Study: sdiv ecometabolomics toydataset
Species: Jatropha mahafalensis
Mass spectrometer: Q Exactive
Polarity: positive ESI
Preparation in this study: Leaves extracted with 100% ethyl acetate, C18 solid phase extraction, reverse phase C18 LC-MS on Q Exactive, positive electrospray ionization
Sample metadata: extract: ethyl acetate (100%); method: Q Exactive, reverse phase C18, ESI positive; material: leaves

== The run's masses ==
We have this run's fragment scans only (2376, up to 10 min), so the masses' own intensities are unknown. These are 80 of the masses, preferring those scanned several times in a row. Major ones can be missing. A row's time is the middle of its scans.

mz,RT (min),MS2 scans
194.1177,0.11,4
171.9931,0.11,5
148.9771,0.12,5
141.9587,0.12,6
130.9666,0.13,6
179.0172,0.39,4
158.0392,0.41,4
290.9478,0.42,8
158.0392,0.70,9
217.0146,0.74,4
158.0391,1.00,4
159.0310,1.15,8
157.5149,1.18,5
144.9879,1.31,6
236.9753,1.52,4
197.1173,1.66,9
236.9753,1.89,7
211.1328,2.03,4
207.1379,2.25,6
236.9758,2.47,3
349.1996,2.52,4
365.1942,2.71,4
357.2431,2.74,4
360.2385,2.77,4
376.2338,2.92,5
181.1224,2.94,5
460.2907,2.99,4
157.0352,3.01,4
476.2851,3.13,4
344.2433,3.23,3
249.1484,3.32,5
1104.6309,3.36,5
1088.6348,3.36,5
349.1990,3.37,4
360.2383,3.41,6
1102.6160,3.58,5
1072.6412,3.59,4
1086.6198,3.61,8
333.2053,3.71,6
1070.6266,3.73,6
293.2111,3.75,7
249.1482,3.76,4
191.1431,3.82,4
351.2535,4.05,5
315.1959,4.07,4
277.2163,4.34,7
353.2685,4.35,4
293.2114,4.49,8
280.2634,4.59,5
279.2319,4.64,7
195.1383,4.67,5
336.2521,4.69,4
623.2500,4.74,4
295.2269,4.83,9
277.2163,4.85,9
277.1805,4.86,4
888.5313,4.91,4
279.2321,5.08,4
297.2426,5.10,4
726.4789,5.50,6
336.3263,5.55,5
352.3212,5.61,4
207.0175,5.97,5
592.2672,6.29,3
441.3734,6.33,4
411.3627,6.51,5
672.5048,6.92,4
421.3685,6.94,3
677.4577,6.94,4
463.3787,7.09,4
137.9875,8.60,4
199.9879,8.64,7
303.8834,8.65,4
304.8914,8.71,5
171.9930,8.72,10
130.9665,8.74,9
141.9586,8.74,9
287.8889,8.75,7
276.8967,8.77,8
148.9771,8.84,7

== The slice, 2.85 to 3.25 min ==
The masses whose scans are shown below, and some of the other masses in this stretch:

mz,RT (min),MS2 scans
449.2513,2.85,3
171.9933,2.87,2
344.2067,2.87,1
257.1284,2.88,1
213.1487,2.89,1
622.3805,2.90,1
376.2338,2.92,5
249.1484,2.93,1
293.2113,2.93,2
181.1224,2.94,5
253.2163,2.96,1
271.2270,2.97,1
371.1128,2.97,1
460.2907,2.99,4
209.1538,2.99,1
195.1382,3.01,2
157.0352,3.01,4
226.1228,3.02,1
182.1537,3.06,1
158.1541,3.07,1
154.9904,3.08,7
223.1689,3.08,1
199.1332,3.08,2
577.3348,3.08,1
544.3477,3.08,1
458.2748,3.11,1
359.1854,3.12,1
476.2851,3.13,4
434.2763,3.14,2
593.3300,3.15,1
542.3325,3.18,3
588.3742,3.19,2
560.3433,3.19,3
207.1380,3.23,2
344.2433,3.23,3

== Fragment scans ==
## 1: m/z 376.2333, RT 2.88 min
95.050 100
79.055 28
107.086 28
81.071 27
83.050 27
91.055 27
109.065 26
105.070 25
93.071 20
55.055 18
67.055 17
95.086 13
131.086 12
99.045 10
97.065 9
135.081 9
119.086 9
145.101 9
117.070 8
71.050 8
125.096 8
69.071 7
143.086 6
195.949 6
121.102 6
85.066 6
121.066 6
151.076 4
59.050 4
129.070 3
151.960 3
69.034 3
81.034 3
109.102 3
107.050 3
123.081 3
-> Ion C18H34NO7+, likely [M+NH4]+ of C18H30O7; structure open.
Peaks:
- 55.055 C4H7+
- 67.055 C5H7+
- 69.071 C5H9+
- 71.050 C4H7O+
- 79.055 C6H7+
- 81.071 C6H9+
- 83.050 C5H7O+
- 85.066 C5H9O+
- 91.055 C7H7+
- 93.071 C7H9+
- 95.050 C6H7O+
- 95.086 C7H11+
- 97.065 C6H9O+
- 99.045 C5H7O2+
- 105.070 C8H9+
- 107.086 C8H11+
- 109.065 C7H9O+
- 117.070 C9H9+
- 119.086 C9H11+
- 121.066 C8H9O+
- 125.096 C8H13O+
- 131.086 C10H11+
- 135.081 C9H11O+
- 143.086 C11H11+
- 145.101 C11H13+

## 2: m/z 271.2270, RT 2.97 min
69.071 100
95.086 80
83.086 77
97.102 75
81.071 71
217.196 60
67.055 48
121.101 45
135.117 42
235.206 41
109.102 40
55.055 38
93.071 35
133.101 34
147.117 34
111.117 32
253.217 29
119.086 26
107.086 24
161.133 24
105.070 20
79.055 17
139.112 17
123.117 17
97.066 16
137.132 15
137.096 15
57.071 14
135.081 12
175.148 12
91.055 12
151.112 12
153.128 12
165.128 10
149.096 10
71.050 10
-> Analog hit: Nephrosteranic acid | CCCCCCCCCCCC1OC(=O)C(C)C1C(=O)O | [M+H]+ | delta -27.9949 | -CO. (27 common, 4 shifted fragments) That gives C16H30O3 ([M+H]+). Treat the relationship as a lead only.
Peaks:
- 55.055 C4H7+
- 57.071 C4H9+
- 67.055 C5H7+
- 69.071 C5H9+
- 79.055 C6H7+
- 81.071 C6H9+
- 83.086 C6H11+
- 91.055 C7H7+
- 93.071 C7H9+
- 95.086 C7H11+
- 97.066 C6H9O+
- 97.102 C7H13+
- 105.070 C8H9+
- 107.086 C8H11+
- 109.102 C8H13+
- 119.086 C9H11+
- 123.117 C9H15+
- 135.117 C10H15+
- 137.096 C9H13O+
- 137.132 C10H17+
- 147.117 C11H15+
- 175.148 C13H19+
- 217.196 C16H25+ (3 H2O lost)
- 235.206 C16H27O+ (2 H2O lost)
- 253.217 C16H29O2+ (H2O lost)

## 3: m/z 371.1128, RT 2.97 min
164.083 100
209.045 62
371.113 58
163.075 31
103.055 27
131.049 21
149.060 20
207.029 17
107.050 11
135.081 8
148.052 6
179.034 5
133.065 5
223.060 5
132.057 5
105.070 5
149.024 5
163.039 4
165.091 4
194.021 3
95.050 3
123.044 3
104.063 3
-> [M+H]+ of C20H18O7; a weak lead is COc1cc(C2Oc3c(OC)cc4ccc(=O)oc4c3OC2C)ccc1O or something close to it. Class: Coumarinolignans.
Peaks:
- 103.055 C8H7+
- 105.070 C8H9+
- 107.050 C7H7O+
- 131.049 C9H7O+
- 133.065 C9H9O+
- 135.081 C9H11O+
- 149.024 C8H5O3+
- 149.060 C9H9O2+
- 163.039 C9H7O3+
- 163.075 C10H11O2+
- 164.083 C10H12O2+•
- 165.091 C10H13O2+
- 179.034 C9H7O4+
- 207.029 C10H7O5+
- 209.045 C10H9O5+
- 223.060 C11H11O5+
- 371.113 C20H19O7+ precursor
Structure candidates for C20H18O7 [M+H]+, most likely first:
- COc1cc(C2Oc3c(OC)cc4ccc(=O)oc4c3OC2C)ccc1O 0.11
- COc1cc(C2Oc3c(c(OC)cc4ccc(=O)oc34)OC2C)ccc1O 0.09
- not listed 0.80

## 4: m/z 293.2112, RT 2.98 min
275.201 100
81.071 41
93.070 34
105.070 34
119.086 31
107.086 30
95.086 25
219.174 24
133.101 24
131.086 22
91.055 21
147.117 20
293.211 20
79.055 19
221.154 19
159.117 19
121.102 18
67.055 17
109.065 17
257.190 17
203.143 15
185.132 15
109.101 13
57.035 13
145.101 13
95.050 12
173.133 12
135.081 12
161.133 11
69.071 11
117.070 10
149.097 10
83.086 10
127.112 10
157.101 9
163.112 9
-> Composition C18H29O3+; not identified further.
Peaks:
- 57.035 C3H5O+
- 67.055 C5H7+
- 69.071 C5H9+
- 79.055 C6H7+
- 81.071 C6H9+
- 83.086 C6H11+
- 91.055 C7H7+
- 93.070 C7H9+
- 95.050 C6H7O+
- 95.086 C7H11+
- 105.070 C8H9+
- 107.086 C8H11+
- 109.065 C7H9O+
- 109.101 C8H13+
- 117.070 C9H9+
- 119.086 C9H11+
- 127.112 C8H15O+
- 131.086 C10H11+
- 135.081 C9H11O+
- 145.101 C11H13+
- 147.117 C11H15+
- 149.097 C10H13O+
- 157.101 C12H13+
- 159.117 C12H15+
- 161.133 C12H17+
- 163.112 C11H15O+
- 173.133 C13H17+
- 203.143 C14H19O+ (C4H10O2 lost)
- 219.174 C15H23O+ (C3H6O2 lost)
- 221.154 C14H21O2+ (C4H8O lost)
- 257.190 C18H25O+ (2 H2O lost)
- 275.201 C18H27O2+ (H2O lost)
- 293.211 C18H29O3+ precursor

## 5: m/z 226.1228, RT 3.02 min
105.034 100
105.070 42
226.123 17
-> Composition C15H16NO+; not identified further. Class: Benzene and substituted derivatives.
Peaks:
- 105.034 C7H5O+
- 105.070 C8H9+
- 226.123 C15H16NO+ precursor

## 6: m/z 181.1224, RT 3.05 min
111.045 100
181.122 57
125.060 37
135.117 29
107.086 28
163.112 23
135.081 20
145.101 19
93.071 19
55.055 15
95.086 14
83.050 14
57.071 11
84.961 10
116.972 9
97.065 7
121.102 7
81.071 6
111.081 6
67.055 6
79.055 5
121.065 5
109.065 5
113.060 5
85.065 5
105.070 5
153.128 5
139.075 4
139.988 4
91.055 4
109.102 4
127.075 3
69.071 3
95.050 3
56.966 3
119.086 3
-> Composition C11H17O2+; not identified further.
Peaks:
- 55.055 C4H7+
- 57.071 C4H9+
- 67.055 C5H7+
- 79.055 C6H7+
- 81.071 C6H9+
- 83.050 C5H7O+ (C6H10O lost)
- 85.065 C5H9O+ (C6H8O lost)
- 93.071 C7H9+ (C4H8O2 lost)
- 95.086 C7H11+ (C4H6O2 lost)
- 97.065 C6H9O+ (C5H8O lost)
- 105.070 C8H9+ (C3H8O2 lost)
- 107.086 C8H11+ (C3H6O2 lost)
- 109.065 C7H9O+ (C4H8O lost)
- 111.045 C6H7O2+ (C5H10 lost)
- 111.081 C7H11O+ (C4H6O lost)
- 113.060 C6H9O2+ (C5H8 lost)
- 121.065 C8H9O+ (C3H8O lost)
- 125.060 C7H9O2+ (C4H8 lost)
- 135.081 C9H11O+ (C2H6O lost)
- 135.117 C10H15+ (CH2O2 lost)
- 139.075 C8H11O2+ (C3H6 lost)
- 145.101 C11H13+ (2 H2O lost)
- 153.128 C10H17O+ (CO lost)
- 163.112 C11H15O+ (H2O lost)
- 181.122 C11H17O2+ precursor

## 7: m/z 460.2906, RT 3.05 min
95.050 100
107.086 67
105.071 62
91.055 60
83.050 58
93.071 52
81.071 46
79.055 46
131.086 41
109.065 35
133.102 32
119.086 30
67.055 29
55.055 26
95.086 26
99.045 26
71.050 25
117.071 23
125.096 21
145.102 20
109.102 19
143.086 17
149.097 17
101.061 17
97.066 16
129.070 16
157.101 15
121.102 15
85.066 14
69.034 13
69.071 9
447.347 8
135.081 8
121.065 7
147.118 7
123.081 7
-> Ion C23H42NO8+, likely [M+NH4]+ of C23H38O8; structure open.
Peaks:
- 55.055 C4H7+
- 67.055 C5H7+
- 69.034 C4H5O+
- 69.071 C5H9+
- 71.050 C4H7O+
- 79.055 C6H7+
- 81.071 C6H9+
- 83.050 C5H7O+
- 85.066 C5H9O+
- 91.055 C7H7+
- 93.071 C7H9+
- 95.050 C6H7O+
- 95.086 C7H11+
- 97.066 C6H9O+
- 99.045 C5H7O2+
- 101.061 C5H9O2+
- 105.071 C8H9+
- 107.086 C8H11+
- 109.065 C7H9O+
- 109.102 C8H13+
- 117.071 C9H9+
- 119.086 C9H11+
- 121.065 C8H9O+
- 123.081 C8H11O+
- 125.096 C8H13O+
- 129.070 C10H9+
- 131.086 C10H11+
- 135.081 C9H11O+
- 143.086 C11H11+
- 145.102 C11H13+
- 147.118 C11H15+
- 149.097 C10H13O+
- 157.101 C12H13+

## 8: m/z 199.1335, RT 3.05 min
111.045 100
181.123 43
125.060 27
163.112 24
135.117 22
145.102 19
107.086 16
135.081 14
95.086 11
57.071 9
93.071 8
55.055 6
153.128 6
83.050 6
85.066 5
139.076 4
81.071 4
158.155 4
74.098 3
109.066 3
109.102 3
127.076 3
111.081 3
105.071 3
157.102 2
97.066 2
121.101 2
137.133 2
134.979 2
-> Composition C11H19O3+; not identified further.
Peaks:
- 55.055 C4H7+
- 57.071 C4H9+
- 83.050 C5H7O+
- 85.066 C5H9O+
- 93.071 C7H9+
- 95.086 C7H11+
- 107.086 C8H11+ (C3H8O3 lost)
- 111.045 C6H7O2+ (C5H12O lost)
- 125.060 C7H9O2+ (C4H10O lost)
- 135.081 C9H11O+
- 135.117 C10H15+ (CH2O2 + H2O lost)
- 139.076 C8H11O2+ (C3H8O lost)
- 145.102 C11H13+ (3 H2O lost)
- 153.128 C10H17O+ (CH2O2 lost)
- 163.112 C11H15O+ (2 H2O lost)
- 181.123 C11H17O2+ (H2O lost)

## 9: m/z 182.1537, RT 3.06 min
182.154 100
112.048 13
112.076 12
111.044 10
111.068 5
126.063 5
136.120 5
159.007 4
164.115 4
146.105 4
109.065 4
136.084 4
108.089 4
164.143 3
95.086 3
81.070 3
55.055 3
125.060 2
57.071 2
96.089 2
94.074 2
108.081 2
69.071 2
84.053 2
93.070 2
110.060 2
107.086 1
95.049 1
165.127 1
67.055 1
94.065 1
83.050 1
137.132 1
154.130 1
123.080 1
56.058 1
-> Ion C11H20NO+, likely [M+H]+ of C11H19NO; structure open.

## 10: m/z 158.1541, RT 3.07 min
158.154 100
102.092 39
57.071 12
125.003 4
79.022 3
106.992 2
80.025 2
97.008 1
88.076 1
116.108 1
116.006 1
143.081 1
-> Ion C9H20NO+, likely [M+H]+ of C9H19NO; structure open.
Peaks:
- 57.071 C4H9+
- 102.092 C5H12NO+ (C4H8 lost)
- 158.154 C9H20NO+ precursor

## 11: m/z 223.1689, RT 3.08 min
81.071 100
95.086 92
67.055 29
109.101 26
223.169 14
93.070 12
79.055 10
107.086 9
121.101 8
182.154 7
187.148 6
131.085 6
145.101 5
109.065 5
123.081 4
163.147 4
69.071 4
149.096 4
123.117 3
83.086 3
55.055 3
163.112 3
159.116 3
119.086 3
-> Composition C14H23O2+; not identified further.
Peaks:
- 67.055 C5H7+
- 79.055 C6H7+
- 81.071 C6H9+
- 93.070 C7H9+
- 95.086 C7H11+
- 107.086 C8H11+
- 109.065 C7H9O+
- 109.101 C8H13+
- 123.081 C8H11O+
- 145.101 C11H13+
- 223.169 C14H23O2+ precursor

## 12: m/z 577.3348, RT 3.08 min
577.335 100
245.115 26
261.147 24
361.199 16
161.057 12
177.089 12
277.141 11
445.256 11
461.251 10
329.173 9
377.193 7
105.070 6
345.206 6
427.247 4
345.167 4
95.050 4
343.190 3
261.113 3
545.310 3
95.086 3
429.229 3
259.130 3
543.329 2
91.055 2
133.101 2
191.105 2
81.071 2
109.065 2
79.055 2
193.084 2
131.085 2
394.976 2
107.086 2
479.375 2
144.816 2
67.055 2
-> Ion C30H50NaO9+, likely [M+Na]+ of C30H50O9; structure open.
Peaks:
- 67.055 C5H7+
- 79.055 C6H7+
- 81.071 C6H9+
- 91.055 C7H7+
- 95.050 C6H7O+
- 95.086 C7H11+
- 105.070 C8H9+
- 107.086 C8H11+
- 109.065 C7H9O+
- 131.085 C10H11+
- 177.089 C9H14NaO2+
- 191.105 C10H16NaO2+
- 193.084 C9H14NaO3+
- 245.115 C13H18NaO3+
- 261.113 C15H17O4+
- 261.147 C14H22NaO3+
- 277.141 C14H22NaO4+
- 329.173 C18H26NaO4+
- 343.190 C19H28NaO4+
- 345.167 C18H26NaO5+
- 361.199 C19H30NaO5+
- 377.193 C19H30NaO6+
- 427.247 C24H36NaO5+
- 429.229 C23H34NaO6+
- 445.256 C24H38NaO6+
- 461.251 C24H38NaO7+
- 545.310 C29H46NaO8+ (CH4O lost)
- 577.335 C30H50NaO9+ precursor

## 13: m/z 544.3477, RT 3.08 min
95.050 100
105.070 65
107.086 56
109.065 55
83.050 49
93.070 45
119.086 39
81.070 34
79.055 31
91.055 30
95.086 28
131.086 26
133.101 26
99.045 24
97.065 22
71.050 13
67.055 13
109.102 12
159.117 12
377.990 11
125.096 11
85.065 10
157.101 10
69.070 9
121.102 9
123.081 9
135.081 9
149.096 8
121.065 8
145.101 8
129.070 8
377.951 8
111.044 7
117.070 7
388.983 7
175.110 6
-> Ranked ion formulas (unconfirmed): C28H50NO9+ 0.74. Assuming C28H50NO9+: fragments: 159.117 C12H15+, 157.101 C12H13+, 145.101 C11H13+, 135.081 C9H11O+, 131.086 C10H11+, 129.070 C10H9+, 125.096 C8H13O+, 123.081 C8H11O+, 121.065 C8H9O+, 119.086 C9H11+, 117.070 C9H9+, 111.044 C6H7O2+, 109.102 C8H13+, 109.065 C7H9O+, 107.086 C8H11+, 105.070 C8H9+, 99.045 C5H7O2+, 97.065 C6H9O+, 95.086 C7H11+, 95.050 C6H7O+, 93.070 C7H9+, 91.055 C7H7+, 85.065 C5H9O+, 83.050 C5H7O+, 81.070 C6H9+, 79.055 C6H7+, 71.050 C4H7O+, 69.070 C5H9+, 67.055 C5H7+.

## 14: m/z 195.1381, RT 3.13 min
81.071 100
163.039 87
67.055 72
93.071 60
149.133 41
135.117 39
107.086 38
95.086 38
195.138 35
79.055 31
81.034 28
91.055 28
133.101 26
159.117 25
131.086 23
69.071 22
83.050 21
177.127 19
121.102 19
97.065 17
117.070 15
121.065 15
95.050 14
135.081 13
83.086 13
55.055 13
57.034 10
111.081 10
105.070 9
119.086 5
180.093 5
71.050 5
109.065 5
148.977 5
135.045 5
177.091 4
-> Composition C12H19O2+; not identified further.
Peaks:
- 55.055 C4H7+
- 57.034 C3H5O+
- 67.055 C5H7+
- 69.071 C5H9+
- 71.050 C4H7O+
- 79.055 C6H7+
- 81.034 C5H5O+
- 81.071 C6H9+
- 83.050 C5H7O+
- 83.086 C6H11+
- 91.055 C7H7+
- 93.071 C7H9+
- 95.050 C6H7O+
- 95.086 C7H11+
- 97.065 C6H9O+ (C6H10O lost)
- 105.070 C8H9+ (C4H10O2 lost)
- 107.086 C8H11+ (C4H8O2 lost)
- 109.065 C7H9O+ (C5H10O lost)
- 111.081 C7H11O+ (C5H8O lost)
- 117.070 C9H9+
- 119.086 C9H11+ (C3H8O2 lost)
- 121.065 C8H9O+ (C4H10O lost)
- 131.086 C10H11+
- 135.081 C9H11O+ (C3H8O lost)
- 135.117 C10H15+ (C2H4O2 lost)
- 149.133 C11H17+ (CH2O2 lost)
- 159.117 C12H15+ (2 H2O lost)
- 177.127 C12H17O+ (H2O lost)
- 195.138 C12H19O2+ precursor

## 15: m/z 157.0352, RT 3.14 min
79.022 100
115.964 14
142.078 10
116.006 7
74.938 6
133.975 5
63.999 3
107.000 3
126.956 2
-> Composition C4H13O2S2+; not identified further.
Peaks:
- 79.022 C2H7OS+ (C2H6OS lost)

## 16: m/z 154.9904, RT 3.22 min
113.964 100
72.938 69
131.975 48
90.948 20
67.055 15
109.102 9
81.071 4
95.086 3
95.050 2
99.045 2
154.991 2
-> Reads as inorganic or metal-containing ion.

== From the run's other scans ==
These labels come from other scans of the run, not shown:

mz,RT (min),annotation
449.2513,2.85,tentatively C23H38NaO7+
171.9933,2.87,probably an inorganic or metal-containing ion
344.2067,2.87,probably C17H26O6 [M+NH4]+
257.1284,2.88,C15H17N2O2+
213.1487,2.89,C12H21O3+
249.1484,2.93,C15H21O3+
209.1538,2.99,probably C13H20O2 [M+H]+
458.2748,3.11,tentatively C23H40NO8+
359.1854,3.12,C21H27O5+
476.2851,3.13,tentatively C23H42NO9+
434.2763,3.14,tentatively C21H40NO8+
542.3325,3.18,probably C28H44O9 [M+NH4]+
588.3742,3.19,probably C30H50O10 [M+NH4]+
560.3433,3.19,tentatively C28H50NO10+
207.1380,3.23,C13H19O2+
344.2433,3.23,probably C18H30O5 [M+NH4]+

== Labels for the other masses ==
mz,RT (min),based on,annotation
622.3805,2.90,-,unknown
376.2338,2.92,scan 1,probably C18H30O7 [M+NH4]+
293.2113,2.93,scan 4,C18H29O3+
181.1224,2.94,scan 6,C11H17O2+
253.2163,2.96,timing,probably [M+H-H2O]+ of the molecule that gives 271.2270 (C16H30O3)
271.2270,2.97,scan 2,probably C16H30O3 [M+H]+
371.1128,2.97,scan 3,"tentatively COc1cc(C2Oc3c(OC)cc4ccc(=O)oc4c3OC2C)ccc1O or an isomer, C20H18O7 [M+H]+"
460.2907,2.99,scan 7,probably C23H38O8 [M+NH4]+
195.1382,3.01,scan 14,C12H19O2+
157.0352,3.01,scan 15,C4H13O2S2+
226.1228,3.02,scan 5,C15H16NO+
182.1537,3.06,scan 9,probably C11H19NO [M+H]+
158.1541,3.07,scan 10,probably C9H19NO [M+H]+
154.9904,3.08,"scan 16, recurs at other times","probably an inorganic or metal-containing ion (perhaps background, or a peak's tail)"
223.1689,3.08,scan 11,C14H23O2+
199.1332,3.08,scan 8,C11H19O3+
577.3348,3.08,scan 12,probably C30H50O9 [M+Na]+
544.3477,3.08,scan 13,unknown
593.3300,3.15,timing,probably [M+Na]+ of the molecule that gives 588.3742 (C30H50O10)

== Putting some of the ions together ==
- At 2.97 min, 2 masses probably come from one molecule, C16H30O3: 271.2270 [M+H]+ and 253.2163 [M+H-H2O]+.
- At 3.19 min, 2 masses probably come from one molecule, C30H50O10: 588.3742 [M+NH4]+ and 593.3300 [M+Na]+.